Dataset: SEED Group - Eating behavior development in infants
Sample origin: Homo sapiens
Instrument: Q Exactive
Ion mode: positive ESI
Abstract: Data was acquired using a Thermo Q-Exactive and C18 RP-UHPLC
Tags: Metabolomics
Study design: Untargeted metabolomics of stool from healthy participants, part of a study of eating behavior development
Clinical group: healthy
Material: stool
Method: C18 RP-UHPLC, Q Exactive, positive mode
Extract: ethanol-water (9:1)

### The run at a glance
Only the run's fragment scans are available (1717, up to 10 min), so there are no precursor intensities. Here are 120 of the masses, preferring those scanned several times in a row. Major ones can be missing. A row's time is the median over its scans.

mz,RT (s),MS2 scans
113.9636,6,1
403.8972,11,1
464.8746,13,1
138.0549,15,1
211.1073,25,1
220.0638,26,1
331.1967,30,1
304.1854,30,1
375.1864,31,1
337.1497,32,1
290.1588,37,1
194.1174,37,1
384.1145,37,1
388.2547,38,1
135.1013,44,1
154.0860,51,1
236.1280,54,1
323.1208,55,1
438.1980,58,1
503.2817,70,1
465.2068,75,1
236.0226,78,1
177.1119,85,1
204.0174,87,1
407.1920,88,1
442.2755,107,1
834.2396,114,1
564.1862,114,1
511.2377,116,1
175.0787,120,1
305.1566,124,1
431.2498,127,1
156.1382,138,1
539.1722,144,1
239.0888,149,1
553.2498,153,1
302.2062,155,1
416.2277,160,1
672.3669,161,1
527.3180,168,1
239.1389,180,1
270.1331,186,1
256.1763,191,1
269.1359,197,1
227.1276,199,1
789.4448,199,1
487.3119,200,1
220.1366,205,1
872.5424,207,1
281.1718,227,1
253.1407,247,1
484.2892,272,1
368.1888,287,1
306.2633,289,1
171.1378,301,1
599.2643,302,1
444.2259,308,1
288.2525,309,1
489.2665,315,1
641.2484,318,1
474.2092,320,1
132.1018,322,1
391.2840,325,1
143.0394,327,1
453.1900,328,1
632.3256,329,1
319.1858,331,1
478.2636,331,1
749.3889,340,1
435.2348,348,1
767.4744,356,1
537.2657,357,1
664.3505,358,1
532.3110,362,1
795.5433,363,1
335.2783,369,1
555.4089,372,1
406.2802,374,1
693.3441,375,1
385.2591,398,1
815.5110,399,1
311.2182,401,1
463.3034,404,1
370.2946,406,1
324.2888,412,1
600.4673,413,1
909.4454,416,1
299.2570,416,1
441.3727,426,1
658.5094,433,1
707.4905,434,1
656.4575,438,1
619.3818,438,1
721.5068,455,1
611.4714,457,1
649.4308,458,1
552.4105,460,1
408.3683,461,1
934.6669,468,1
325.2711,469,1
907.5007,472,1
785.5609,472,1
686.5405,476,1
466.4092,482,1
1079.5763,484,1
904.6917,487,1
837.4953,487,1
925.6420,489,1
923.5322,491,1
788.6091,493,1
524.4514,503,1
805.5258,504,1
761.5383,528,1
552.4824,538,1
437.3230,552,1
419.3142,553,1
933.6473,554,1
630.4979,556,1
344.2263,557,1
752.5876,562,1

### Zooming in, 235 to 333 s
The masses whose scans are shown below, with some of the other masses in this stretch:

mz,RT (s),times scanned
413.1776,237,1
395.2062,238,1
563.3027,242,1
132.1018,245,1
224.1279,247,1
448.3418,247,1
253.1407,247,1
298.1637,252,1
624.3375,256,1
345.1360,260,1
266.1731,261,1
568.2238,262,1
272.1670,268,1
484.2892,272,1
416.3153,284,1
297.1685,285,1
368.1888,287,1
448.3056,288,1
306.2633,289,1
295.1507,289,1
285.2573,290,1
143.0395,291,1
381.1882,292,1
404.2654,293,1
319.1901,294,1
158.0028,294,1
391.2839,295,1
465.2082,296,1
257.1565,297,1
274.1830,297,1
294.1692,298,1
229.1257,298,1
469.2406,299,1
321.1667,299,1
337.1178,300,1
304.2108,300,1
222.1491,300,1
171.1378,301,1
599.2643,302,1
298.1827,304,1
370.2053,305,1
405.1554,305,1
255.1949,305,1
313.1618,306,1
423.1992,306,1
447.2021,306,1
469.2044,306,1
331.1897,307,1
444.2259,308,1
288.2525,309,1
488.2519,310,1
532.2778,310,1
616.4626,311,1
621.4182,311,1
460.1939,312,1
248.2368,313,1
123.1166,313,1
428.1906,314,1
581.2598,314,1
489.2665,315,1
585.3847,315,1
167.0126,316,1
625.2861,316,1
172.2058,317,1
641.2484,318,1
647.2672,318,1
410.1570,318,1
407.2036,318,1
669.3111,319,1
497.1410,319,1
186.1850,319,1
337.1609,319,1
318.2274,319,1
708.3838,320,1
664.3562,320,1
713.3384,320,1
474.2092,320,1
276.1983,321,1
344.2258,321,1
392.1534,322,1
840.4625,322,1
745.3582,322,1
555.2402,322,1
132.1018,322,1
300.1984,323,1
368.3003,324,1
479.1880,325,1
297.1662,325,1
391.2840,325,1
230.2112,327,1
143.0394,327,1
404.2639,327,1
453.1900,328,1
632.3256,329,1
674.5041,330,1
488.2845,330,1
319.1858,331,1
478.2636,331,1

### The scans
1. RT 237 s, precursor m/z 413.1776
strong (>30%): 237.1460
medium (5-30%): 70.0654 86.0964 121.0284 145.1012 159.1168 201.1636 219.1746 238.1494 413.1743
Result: Neutral losses: C6H8O6 to 237.1460. Fragments with one fitting formula: 159.1168 C12H15+, 145.1012 C11H13+, 86.0964 C5H12N+, 70.0654 C4H8N+.

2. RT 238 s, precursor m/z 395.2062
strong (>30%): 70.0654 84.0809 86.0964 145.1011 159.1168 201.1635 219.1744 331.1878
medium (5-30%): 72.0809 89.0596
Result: Neutral losses: C6H8O6 to 219.1744. Fragments with one fitting formula: 159.1168 C12H15+, 145.1011 C11H13+, 89.0596 C4H9O2+, 86.0964 C5H12N+, 84.0809 C5H10N+, 72.0809 C4H10N+, 70.0654 C4H8N+.

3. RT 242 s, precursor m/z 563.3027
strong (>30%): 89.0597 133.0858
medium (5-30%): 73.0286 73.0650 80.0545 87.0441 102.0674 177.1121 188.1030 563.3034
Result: Likely formula C25H48O12 ([M+Na]+, ion C25H48NaO12+). This ion alone may not settle the call. (p = 0.82).
Annotated peaks:
  73.0286 = C3H5O2+
  73.0650 = C4H9O+
  87.0441 = C4H7O2+
  89.0597 = C4H9O2+
  177.1121 = C8H17O4+
  563.3034 = C25H48NaO12+ precursor

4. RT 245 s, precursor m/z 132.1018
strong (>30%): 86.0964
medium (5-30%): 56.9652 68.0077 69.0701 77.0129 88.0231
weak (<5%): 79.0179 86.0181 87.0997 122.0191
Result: Likely formula C6H13NO2 ([M+H]+, ion C6H14NO2+). (p = 0.98). Class: Carboxylic acids and derivatives.
Annotated peaks:
  69.0701 = C5H9+ (loss of CH5NO2)
  86.0964 = C5H12N+ (loss of CH2O2)
Possible structures for C6H13NO2 [M+H]+ (probability):
  Leucine, CC(C)CC(N)C(=O)O (0.50)
  Isoleucine, CCC(C)C(N)C(=O)O (0.08)
  Norleucine, CCCCC(N)C(=O)O (0.03)
  none of these (0.39)

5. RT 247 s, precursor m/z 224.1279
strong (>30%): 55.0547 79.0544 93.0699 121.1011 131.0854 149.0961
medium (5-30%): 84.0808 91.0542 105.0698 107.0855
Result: Ion formula C12H18NO3+; adduct and structure open. (p = 1.00). Class: Carboxylic acids and derivatives.
Annotated peaks:
  55.0547 = C4H7+
  79.0544 = C6H7+
  84.0808 = C5H10N+
  91.0542 = C7H7+
  93.0699 = C7H9+
  105.0698 = C8H9+
  107.0855 = C8H11+
  121.1011 = C9H13+
  131.0854 = C10H11+ (loss of C2H7NO3)
  149.0961 = C10H13O+ (loss of C2H5NO2)

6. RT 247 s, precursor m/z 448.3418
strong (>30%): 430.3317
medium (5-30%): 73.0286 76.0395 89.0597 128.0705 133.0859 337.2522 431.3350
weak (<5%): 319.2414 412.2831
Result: Ion formula C27H46NO4+; adduct and structure open. (p = 1.00). Class: Steroids and steroid derivatives.
Annotated peaks:
  73.0286 = C3H5O2+
  76.0395 = C2H6NO2+
  128.0705 = C6H10NO2+
  319.2414 = C24H31+
  337.2522 = C24H33O+
  430.3317 = C27H44NO3+ (loss of H2O)

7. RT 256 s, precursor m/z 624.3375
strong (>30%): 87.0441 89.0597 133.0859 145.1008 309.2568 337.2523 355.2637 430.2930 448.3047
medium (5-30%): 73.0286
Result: Neutral losses: C6H8O6 to 448.3047. Tentative formulas, best first: C32H50NO11+, score 0.59. Under C32H50NO11+: assigned product ions: 448.3047 C26H42NO5+, 355.2637 C24H35O2+, 337.2523 C24H33O+, 309.2568 C23H33+, 145.1008 C11H13+, 89.0597 C4H9O2+, 87.0441 C4H7O2+, 73.0286 C3H5O2+.

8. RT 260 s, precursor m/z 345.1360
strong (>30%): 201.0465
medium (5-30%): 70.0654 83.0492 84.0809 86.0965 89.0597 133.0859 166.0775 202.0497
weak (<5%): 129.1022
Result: [M+H]+ of C19H21ClN2O2; a weak lead is De(carboxymethoxy) cetirizine acetic acid, O=C(O)CN1CCN(C(c2ccccc2)c2ccc(Cl)cc2)CC1 or something close to it. (p = 0.51).
Annotated peaks:
  70.0654 = C4H8N+
  83.0492 = C5H7O+
  84.0809 = C5H10N+
  86.0965 = C5H12N+
  201.0465 = C13H10Cl+
Possible structures for C19H21ClN2O2 [M+H]+ (probability):
  De(carboxymethoxy) cetirizine acetic acid, O=C(O)CN1CCN(C(c2ccccc2)c2ccc(Cl)cc2)CC1 (0.41)
  none of these (0.59)

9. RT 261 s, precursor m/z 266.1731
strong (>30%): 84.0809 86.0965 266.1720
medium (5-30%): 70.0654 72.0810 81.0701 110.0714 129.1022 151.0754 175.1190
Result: Ion formula probably C13H25NNaO3+. This ion alone may not settle the call. (p = 0.64).
Annotated peaks:
  70.0654 = C4H8N+
  72.0810 = C4H10N+
  81.0701 = C6H9+
  84.0809 = C5H10N+
  86.0965 = C5H12N+
  266.1720 = C13H25NNaO3+ precursor

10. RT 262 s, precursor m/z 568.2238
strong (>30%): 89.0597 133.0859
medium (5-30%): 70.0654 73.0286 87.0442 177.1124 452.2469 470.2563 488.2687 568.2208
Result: Neutral losses: SO3 to 488.2687. Fragments with one fitting formula: 89.0597 C4H9O2+, 87.0442 C4H7O2+, 73.0286 C3H5O2+, 70.0654 C4H8N+.

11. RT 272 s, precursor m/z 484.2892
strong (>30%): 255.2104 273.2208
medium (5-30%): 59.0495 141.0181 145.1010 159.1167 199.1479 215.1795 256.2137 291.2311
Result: Likely Androsterone glucuronide, CC12CCC3C(CCC4CC(OC5OC(C(=O)O)C(O)C(O)C5O)CCC43C)C1CCC2=O or a close isomer (C25H38O8, [M+NH4]+). (p = 0.75). Class: Steroids and steroid derivatives.
Annotated peaks:
  59.0495 = C3H7O+
  141.0181 = C6H5O4+
  145.1010 = C11H13+
  159.1167 = C12H15+
  199.1479 = C15H19+
  215.1795 = C16H23+
  255.2104 = C19H27+
  273.2208 = C19H29O+
  291.2311 = C19H31O2+

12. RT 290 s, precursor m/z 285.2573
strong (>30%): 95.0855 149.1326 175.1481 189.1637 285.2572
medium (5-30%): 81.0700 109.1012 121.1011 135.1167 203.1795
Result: Fragments with one fitting formula: 149.1326 C11H17+, 135.1167 C10H15+, 121.1011 C9H13+, 109.1012 C8H13+, 95.0855 C7H11+, 81.0700 C6H9+.

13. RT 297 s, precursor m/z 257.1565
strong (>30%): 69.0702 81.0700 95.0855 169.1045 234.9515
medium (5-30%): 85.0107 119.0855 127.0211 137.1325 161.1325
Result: Ion formula probably C14H25O2S+. (p = 0.72).
Annotated peaks:
  69.0702 = C5H9+
  81.0700 = C6H9+
  85.0107 = C4H5S+
  95.0855 = C7H11+
  119.0855 = C9H11+
  127.0211 = C6H7OS+
  137.1325 = C10H17+
  161.1325 = C12H17+
  169.1045 = C10H17S+ (loss of C4H8O2)

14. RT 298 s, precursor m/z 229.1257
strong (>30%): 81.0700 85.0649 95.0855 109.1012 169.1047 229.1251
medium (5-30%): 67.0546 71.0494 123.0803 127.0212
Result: Neutral losses: C2H4O2 to 169.1047. Fragments with one fitting formula: 123.0803 C8H11O+, 109.1012 C8H13+, 95.0855 C7H11+, 85.0649 C5H9O+, 81.0700 C6H9+, 71.0494 C4H7O+, 67.0546 C5H7+.

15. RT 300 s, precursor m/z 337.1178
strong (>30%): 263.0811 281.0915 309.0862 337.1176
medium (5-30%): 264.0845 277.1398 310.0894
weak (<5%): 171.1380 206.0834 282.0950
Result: Neutral losses: C2H4 to 309.0862. Tentative formulas, best first: C19H17N2O4+, score 0.65. The first would be C19H16N2O4 as [M+H]+. Under C19H17N2O4+: assigned ions: 309.0862 C17H13N2O4+, 281.0915 C16H13N2O3+, 263.0811 C16H11N2O2+.

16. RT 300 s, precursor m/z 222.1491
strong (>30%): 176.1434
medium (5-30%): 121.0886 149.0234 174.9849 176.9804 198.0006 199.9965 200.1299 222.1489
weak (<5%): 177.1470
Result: Neutral losses: CH2O2 to 176.1434. Tentative formulas, best first: C13H20NO2+, score 0.43.

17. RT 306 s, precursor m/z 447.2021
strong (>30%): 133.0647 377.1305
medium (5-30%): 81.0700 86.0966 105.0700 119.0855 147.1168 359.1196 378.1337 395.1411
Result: Fragments with one fitting formula: 147.1168 C11H15+, 119.0855 C9H11+, 105.0700 C8H9+, 86.0966 C5H12N+, 81.0700 C6H9+.

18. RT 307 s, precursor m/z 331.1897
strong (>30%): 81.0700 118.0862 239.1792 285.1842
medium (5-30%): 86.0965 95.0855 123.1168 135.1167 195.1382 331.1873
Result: Neutral losses: CH2O2 to 285.1842. Fragments with one fitting formula: 135.1167 C10H15+, 123.1168 C9H15+, 118.0862 C5H12NO2+, 95.0855 C7H11+, 86.0965 C5H12N+, 81.0700 C6H9+.

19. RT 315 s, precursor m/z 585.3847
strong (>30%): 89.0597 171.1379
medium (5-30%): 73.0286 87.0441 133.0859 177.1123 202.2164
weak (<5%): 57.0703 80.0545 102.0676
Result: Tentatively CCCCCCCC(=O)OCCOCCOCCOCCOCCOCCOCCOCCOCCOCCO (C28H56O12, [M+H]+). (p = 0.52).
Annotated peaks:
  57.0703 = C4H9+
  73.0286 = C3H5O2+
  87.0441 = C4H7O2+
  89.0597 = C4H9O2+
  171.1379 = C10H19O2+
  177.1123 = C8H17O4+
Possible structures for C28H56O12 [M+H]+ (probability):
  CCCCCCCC(=O)OCCOCCOCCOCCOCCOCCOCCOCCOCCOCCO (0.52)
  CCCCC(CC)C(=O)OCCOCCOCCOCCOCCOCCOCCOCCOCCOCCO (0.11)
  none of these (0.37)

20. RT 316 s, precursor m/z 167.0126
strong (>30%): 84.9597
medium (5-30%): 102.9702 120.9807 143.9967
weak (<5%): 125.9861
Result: Reads as inorganic or metal-containing ion. (p = 0.80)

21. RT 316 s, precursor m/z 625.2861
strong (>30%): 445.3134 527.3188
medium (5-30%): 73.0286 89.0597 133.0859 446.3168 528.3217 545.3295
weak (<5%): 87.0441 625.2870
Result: Likely formula C26H50O13S ([M+Na]+, ion C26H50NaO13S+). This ion alone may not settle the call. (p = 0.89).
Annotated peaks:
  73.0286 = C3H5O2+
  87.0441 = C4H7O2+
  89.0597 = C4H9O2+
  445.3134 = C22H46NaO7+
  527.3188 = C26H48NaO9+ (loss of H2O4S)
  545.3295 = C26H50NaO10+ (loss of SO3)
  625.2870 = C26H50NaO13S+ precursor

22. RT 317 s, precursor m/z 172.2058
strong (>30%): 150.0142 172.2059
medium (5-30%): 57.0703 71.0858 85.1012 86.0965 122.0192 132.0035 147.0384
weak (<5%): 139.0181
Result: Likely formula C11H25N ([M+H]+, ion C11H26N+).

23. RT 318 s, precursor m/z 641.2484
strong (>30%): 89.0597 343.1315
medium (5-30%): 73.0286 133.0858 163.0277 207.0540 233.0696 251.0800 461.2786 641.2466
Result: Fragments with one fitting formula: 89.0597 C4H9O2+, 73.0286 C3H5O2+.

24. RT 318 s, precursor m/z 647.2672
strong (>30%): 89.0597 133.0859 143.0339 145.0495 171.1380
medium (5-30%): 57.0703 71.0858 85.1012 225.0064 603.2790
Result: Appears at about the same time as scan 21, and together they fit one molecule, C26H50O13S, as [M+Na]+ there and [M+2Na-H]+ here. Without that clue: Neutral losses: CO2 to 603.2790. Fragments with one fitting formula: 171.1380 C10H19O2+, 143.0339 C6H7O4+, 89.0597 C4H9O2+, 85.1012 C6H13+, 71.0858 C5H11+, 57.0703 C4H9+. Tentative formulas, best first: C28H48NaO13S+, score 0.09.

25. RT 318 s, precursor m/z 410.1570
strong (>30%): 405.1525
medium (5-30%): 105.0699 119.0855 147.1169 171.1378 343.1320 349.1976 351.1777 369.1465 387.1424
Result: Fragments with one fitting formula: 171.1378 C10H19O2+, 147.1169 C11H15+, 119.0855 C9H11+, 105.0699 C8H9+.

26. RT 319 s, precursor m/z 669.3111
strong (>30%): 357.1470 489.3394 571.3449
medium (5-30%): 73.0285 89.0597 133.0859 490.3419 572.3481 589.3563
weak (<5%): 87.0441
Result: Ion formula probably C28H54NaO14S+. (p = 0.51).
Annotated peaks:
  73.0285 = C3H5O2+
  89.0597 = C4H9O2+
  489.3394 = C24H50NaO8+
  571.3449 = C28H52NaO10+ (loss of H2O4S)
  589.3563 = C28H54NaO11+ (loss of SO3)

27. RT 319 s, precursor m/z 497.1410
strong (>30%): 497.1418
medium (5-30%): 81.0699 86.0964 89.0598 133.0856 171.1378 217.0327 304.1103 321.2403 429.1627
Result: Fragments with one fitting formula: 171.1378 C10H19O2+, 89.0598 C4H9O2+, 86.0964 C5H12N+, 81.0699 C6H9+.

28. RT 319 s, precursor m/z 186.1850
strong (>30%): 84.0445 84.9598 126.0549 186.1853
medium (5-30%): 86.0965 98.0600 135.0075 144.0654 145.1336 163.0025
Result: Ion formula probably C11H24NO+.

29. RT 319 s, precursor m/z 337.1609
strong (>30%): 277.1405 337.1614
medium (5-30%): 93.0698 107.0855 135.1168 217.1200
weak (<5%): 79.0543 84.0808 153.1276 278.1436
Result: Likely formula C16H26O6 ([M+Na]+, ion C16H26NaO6+). (p = 0.73).
Annotated peaks:
  79.0543 = C6H7+
  93.0698 = C7H9+
  107.0855 = C8H11+
  135.1168 = C10H15+
  153.1276 = C10H17O+
  217.1200 = C12H18NaO2+
  277.1405 = C14H22NaO4+ (loss of C2H4O2)
  337.1614 = C16H26NaO6+ precursor
Possible structures for C16H26O6 [M+Na]+ (probability):
  CC(=O)OCC(C)C1CC(OC(C)=O)C(C)C1COC(C)=O (0.24)
  CC(=O)OCC1(C)CCCC(OC(C)=O)C1(C)COC(C)=O (0.11)
  CC(=O)OC1CC(C)(C(C)C)CC(OC(C)=O)C1OC(C)=O (0.08)
  CC(=O)OCC(OC(C)=O)C(C)(C)C(C=C(C)C)OC(C)=O (0.08)
  none of these (0.49)

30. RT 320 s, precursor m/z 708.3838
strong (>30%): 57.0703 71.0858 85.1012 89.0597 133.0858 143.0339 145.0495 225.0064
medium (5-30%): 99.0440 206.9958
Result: Fragments with one fitting formula: 99.0440 C5H7O2+, 89.0597 C4H9O2+, 85.1012 C6H13+, 71.0858 C5H11+, 57.0703 C4H9+.

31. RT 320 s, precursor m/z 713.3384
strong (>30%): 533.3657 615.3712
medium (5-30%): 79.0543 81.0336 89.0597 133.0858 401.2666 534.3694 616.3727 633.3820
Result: Fragments with one fitting formula: 89.0597 C4H9O2+, 81.0336 C5H5O+, 79.0543 C6H7+.

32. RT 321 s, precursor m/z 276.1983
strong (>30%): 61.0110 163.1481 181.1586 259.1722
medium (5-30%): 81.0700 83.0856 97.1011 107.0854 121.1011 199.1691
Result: Neutral losses: NH3 to 259.1722. Tentative formulas, best first: C14H30NO2S+, score 0.85. The first would be C14H29NO2S as [M+H]+. Under C14H30NO2S+: fragment formulas: 259.1722 C14H27O2S+, 199.1691 C12H23O2+, 181.1586 C12H21O+, 163.1481 C12H19+, 121.1011 C9H13+, 107.0854 C8H11+, 97.1011 C7H13+, 83.0856 C6H11+, 81.0700 C6H9+, 61.0110 C2H5S+.

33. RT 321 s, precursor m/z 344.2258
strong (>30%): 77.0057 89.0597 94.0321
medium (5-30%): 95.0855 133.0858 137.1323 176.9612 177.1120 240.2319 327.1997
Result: Ion formula probably C14H34NO8+. A better scan would help confirm this. Much of the strong signal is not assigned to this ion.

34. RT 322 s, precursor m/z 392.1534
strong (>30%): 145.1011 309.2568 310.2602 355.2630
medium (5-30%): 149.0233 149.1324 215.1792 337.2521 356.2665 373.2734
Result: Fragments with one fitting formula: 149.1324 C11H17+, 145.1011 C11H13+.

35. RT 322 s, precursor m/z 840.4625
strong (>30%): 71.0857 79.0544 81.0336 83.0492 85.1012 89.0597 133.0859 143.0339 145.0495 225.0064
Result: Ion formula probably C36H74NO18S+. (p = 0.68).
Annotated peaks:
  71.0857 = C5H11+
  79.0544 = C6H7+
  81.0336 = C5H5O+
  83.0492 = C5H7O+
  85.1012 = C6H13+
  89.0597 = C4H9O2+
  143.0339 = C6H7O4+
  145.0495 = C6H9O4+
  225.0064 = C6H9O7S+

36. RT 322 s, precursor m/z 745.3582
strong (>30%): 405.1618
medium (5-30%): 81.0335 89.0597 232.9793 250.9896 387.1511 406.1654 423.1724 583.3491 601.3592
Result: Fragments with one fitting formula: 89.0597 C4H9O2+, 81.0335 C5H5O+.

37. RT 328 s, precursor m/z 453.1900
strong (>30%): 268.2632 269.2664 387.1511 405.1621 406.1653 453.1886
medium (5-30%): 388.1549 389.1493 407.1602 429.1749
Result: Ion formula probably C24H30NaO7+. A better scan would help confirm this. Much of the strong signal is not assigned to this ion.

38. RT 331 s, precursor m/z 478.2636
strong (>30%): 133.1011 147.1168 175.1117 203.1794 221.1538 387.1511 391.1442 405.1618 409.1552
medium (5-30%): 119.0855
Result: Fragments with one fitting formula: 147.1168 C11H15+, 119.0855 C9H11+.

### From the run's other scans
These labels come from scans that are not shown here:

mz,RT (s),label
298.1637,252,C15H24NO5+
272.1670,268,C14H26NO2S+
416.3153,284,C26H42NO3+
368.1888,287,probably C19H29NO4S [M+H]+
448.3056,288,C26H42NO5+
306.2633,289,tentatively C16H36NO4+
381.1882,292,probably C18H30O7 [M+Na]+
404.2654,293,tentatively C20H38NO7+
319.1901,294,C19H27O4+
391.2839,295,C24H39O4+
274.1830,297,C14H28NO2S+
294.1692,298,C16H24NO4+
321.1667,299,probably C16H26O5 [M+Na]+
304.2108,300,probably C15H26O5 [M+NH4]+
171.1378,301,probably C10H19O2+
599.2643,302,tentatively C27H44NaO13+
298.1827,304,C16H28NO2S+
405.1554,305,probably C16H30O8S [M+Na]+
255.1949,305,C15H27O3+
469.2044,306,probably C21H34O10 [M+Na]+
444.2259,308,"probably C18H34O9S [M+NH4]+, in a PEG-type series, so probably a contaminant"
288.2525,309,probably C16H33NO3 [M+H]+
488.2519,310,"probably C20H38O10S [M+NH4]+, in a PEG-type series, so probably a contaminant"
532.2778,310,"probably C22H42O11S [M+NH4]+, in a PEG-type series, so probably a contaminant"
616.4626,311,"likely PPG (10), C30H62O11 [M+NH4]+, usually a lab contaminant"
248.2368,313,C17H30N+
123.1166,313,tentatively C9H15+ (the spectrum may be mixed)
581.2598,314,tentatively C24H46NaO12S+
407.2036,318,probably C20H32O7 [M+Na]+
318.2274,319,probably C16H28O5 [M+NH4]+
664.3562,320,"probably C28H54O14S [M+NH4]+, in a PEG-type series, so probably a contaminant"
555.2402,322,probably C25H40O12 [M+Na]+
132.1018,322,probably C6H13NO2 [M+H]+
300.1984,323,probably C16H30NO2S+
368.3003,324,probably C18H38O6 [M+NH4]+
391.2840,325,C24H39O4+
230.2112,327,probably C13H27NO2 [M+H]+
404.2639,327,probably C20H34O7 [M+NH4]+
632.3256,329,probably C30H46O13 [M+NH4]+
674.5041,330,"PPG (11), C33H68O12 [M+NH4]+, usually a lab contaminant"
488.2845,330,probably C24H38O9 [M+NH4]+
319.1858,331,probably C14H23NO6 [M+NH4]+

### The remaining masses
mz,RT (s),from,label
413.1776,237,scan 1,unlabelled
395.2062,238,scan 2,unlabelled
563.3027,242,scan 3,probably C25H48O12 [M+Na]+
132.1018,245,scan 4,probably C6H13NO2 [M+H]+
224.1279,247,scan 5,C12H18NO3+
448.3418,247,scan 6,C27H46NO4+
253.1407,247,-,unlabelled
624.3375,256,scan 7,unlabelled
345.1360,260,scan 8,"tentatively De(carboxymethoxy) cetirizine acetic acid or an isomer, C19H21ClN2O2 [M+H]+"
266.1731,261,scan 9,tentatively C13H25NNaO3+
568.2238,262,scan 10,unlabelled
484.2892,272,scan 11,"likely Androsterone glucuronide or an isomer, C25H38O8 [M+NH4]+"
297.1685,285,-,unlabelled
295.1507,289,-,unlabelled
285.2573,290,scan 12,unlabelled
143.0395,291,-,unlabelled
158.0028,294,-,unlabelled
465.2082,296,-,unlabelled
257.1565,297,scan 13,tentatively C14H25O2S+
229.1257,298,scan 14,unlabelled
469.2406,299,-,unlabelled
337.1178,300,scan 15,unlabelled
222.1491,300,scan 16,unlabelled
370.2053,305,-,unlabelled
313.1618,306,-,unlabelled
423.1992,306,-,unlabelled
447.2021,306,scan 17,unlabelled
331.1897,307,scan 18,unlabelled
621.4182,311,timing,"probably [M+Na]+ of the molecule that gives 616.4626 (likely PPG (10)), usually a lab contaminant"
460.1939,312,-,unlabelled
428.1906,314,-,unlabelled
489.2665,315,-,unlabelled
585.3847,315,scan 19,"tentatively CCCCCCCC(=O)OCCOCCOCCOCCOCCOCCOCCOCCOCCOCCO, C28H56O12 [M+H]+, usually a lab contaminant"
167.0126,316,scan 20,probably an inorganic or metal-containing ion
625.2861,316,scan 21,probably C26H50O13S [M+Na]+
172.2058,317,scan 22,probably C11H25N [M+H]+
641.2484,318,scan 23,unlabelled
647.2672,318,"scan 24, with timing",probably [M+2Na-H]+ of the molecule that gives 625.2861 (C26H50O13S)
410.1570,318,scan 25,unlabelled
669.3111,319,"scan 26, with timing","probably [M+Na]+ of the molecule that gives 664.3562 (C28H54O14S), in a PEG-type series, so probably a contaminant"
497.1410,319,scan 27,unlabelled
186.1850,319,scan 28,tentatively C11H24NO+
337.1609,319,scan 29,probably C16H26O6 [M+Na]+
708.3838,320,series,"probably a PEG-type polymer or detergent, one of a series 44.026 Da apart in neutral mass"
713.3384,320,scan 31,unlabelled
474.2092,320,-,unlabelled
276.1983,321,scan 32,unlabelled
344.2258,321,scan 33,tentatively C14H34NO8+ (the spectrum may be mixed)
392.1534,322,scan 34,unlabelled
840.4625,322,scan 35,tentatively C36H74NO18S+
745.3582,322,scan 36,unlabelled
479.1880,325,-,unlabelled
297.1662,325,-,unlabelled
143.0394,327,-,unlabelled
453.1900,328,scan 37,tentatively C24H30NaO7+ (the spectrum may be mixed)
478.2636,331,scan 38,unlabelled

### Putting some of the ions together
- At 311 s, 2 masses probably come from one molecule, likely PPG (10) (C30H62O11), usually a lab contaminant: 616.4626 [M+NH4]+ and 621.4182 [M+Na]+.
- At 316 s, 2 masses probably come from one molecule, C26H50O13S: 625.2861 [M+Na]+ and 647.2672 [M+2Na-H]+.
- At 320 s, 2 masses probably come from one molecule, C28H54O14S, in a PEG-type series, so probably a contaminant: 664.3562 [M+NH4]+ and 669.3111 [M+Na]+.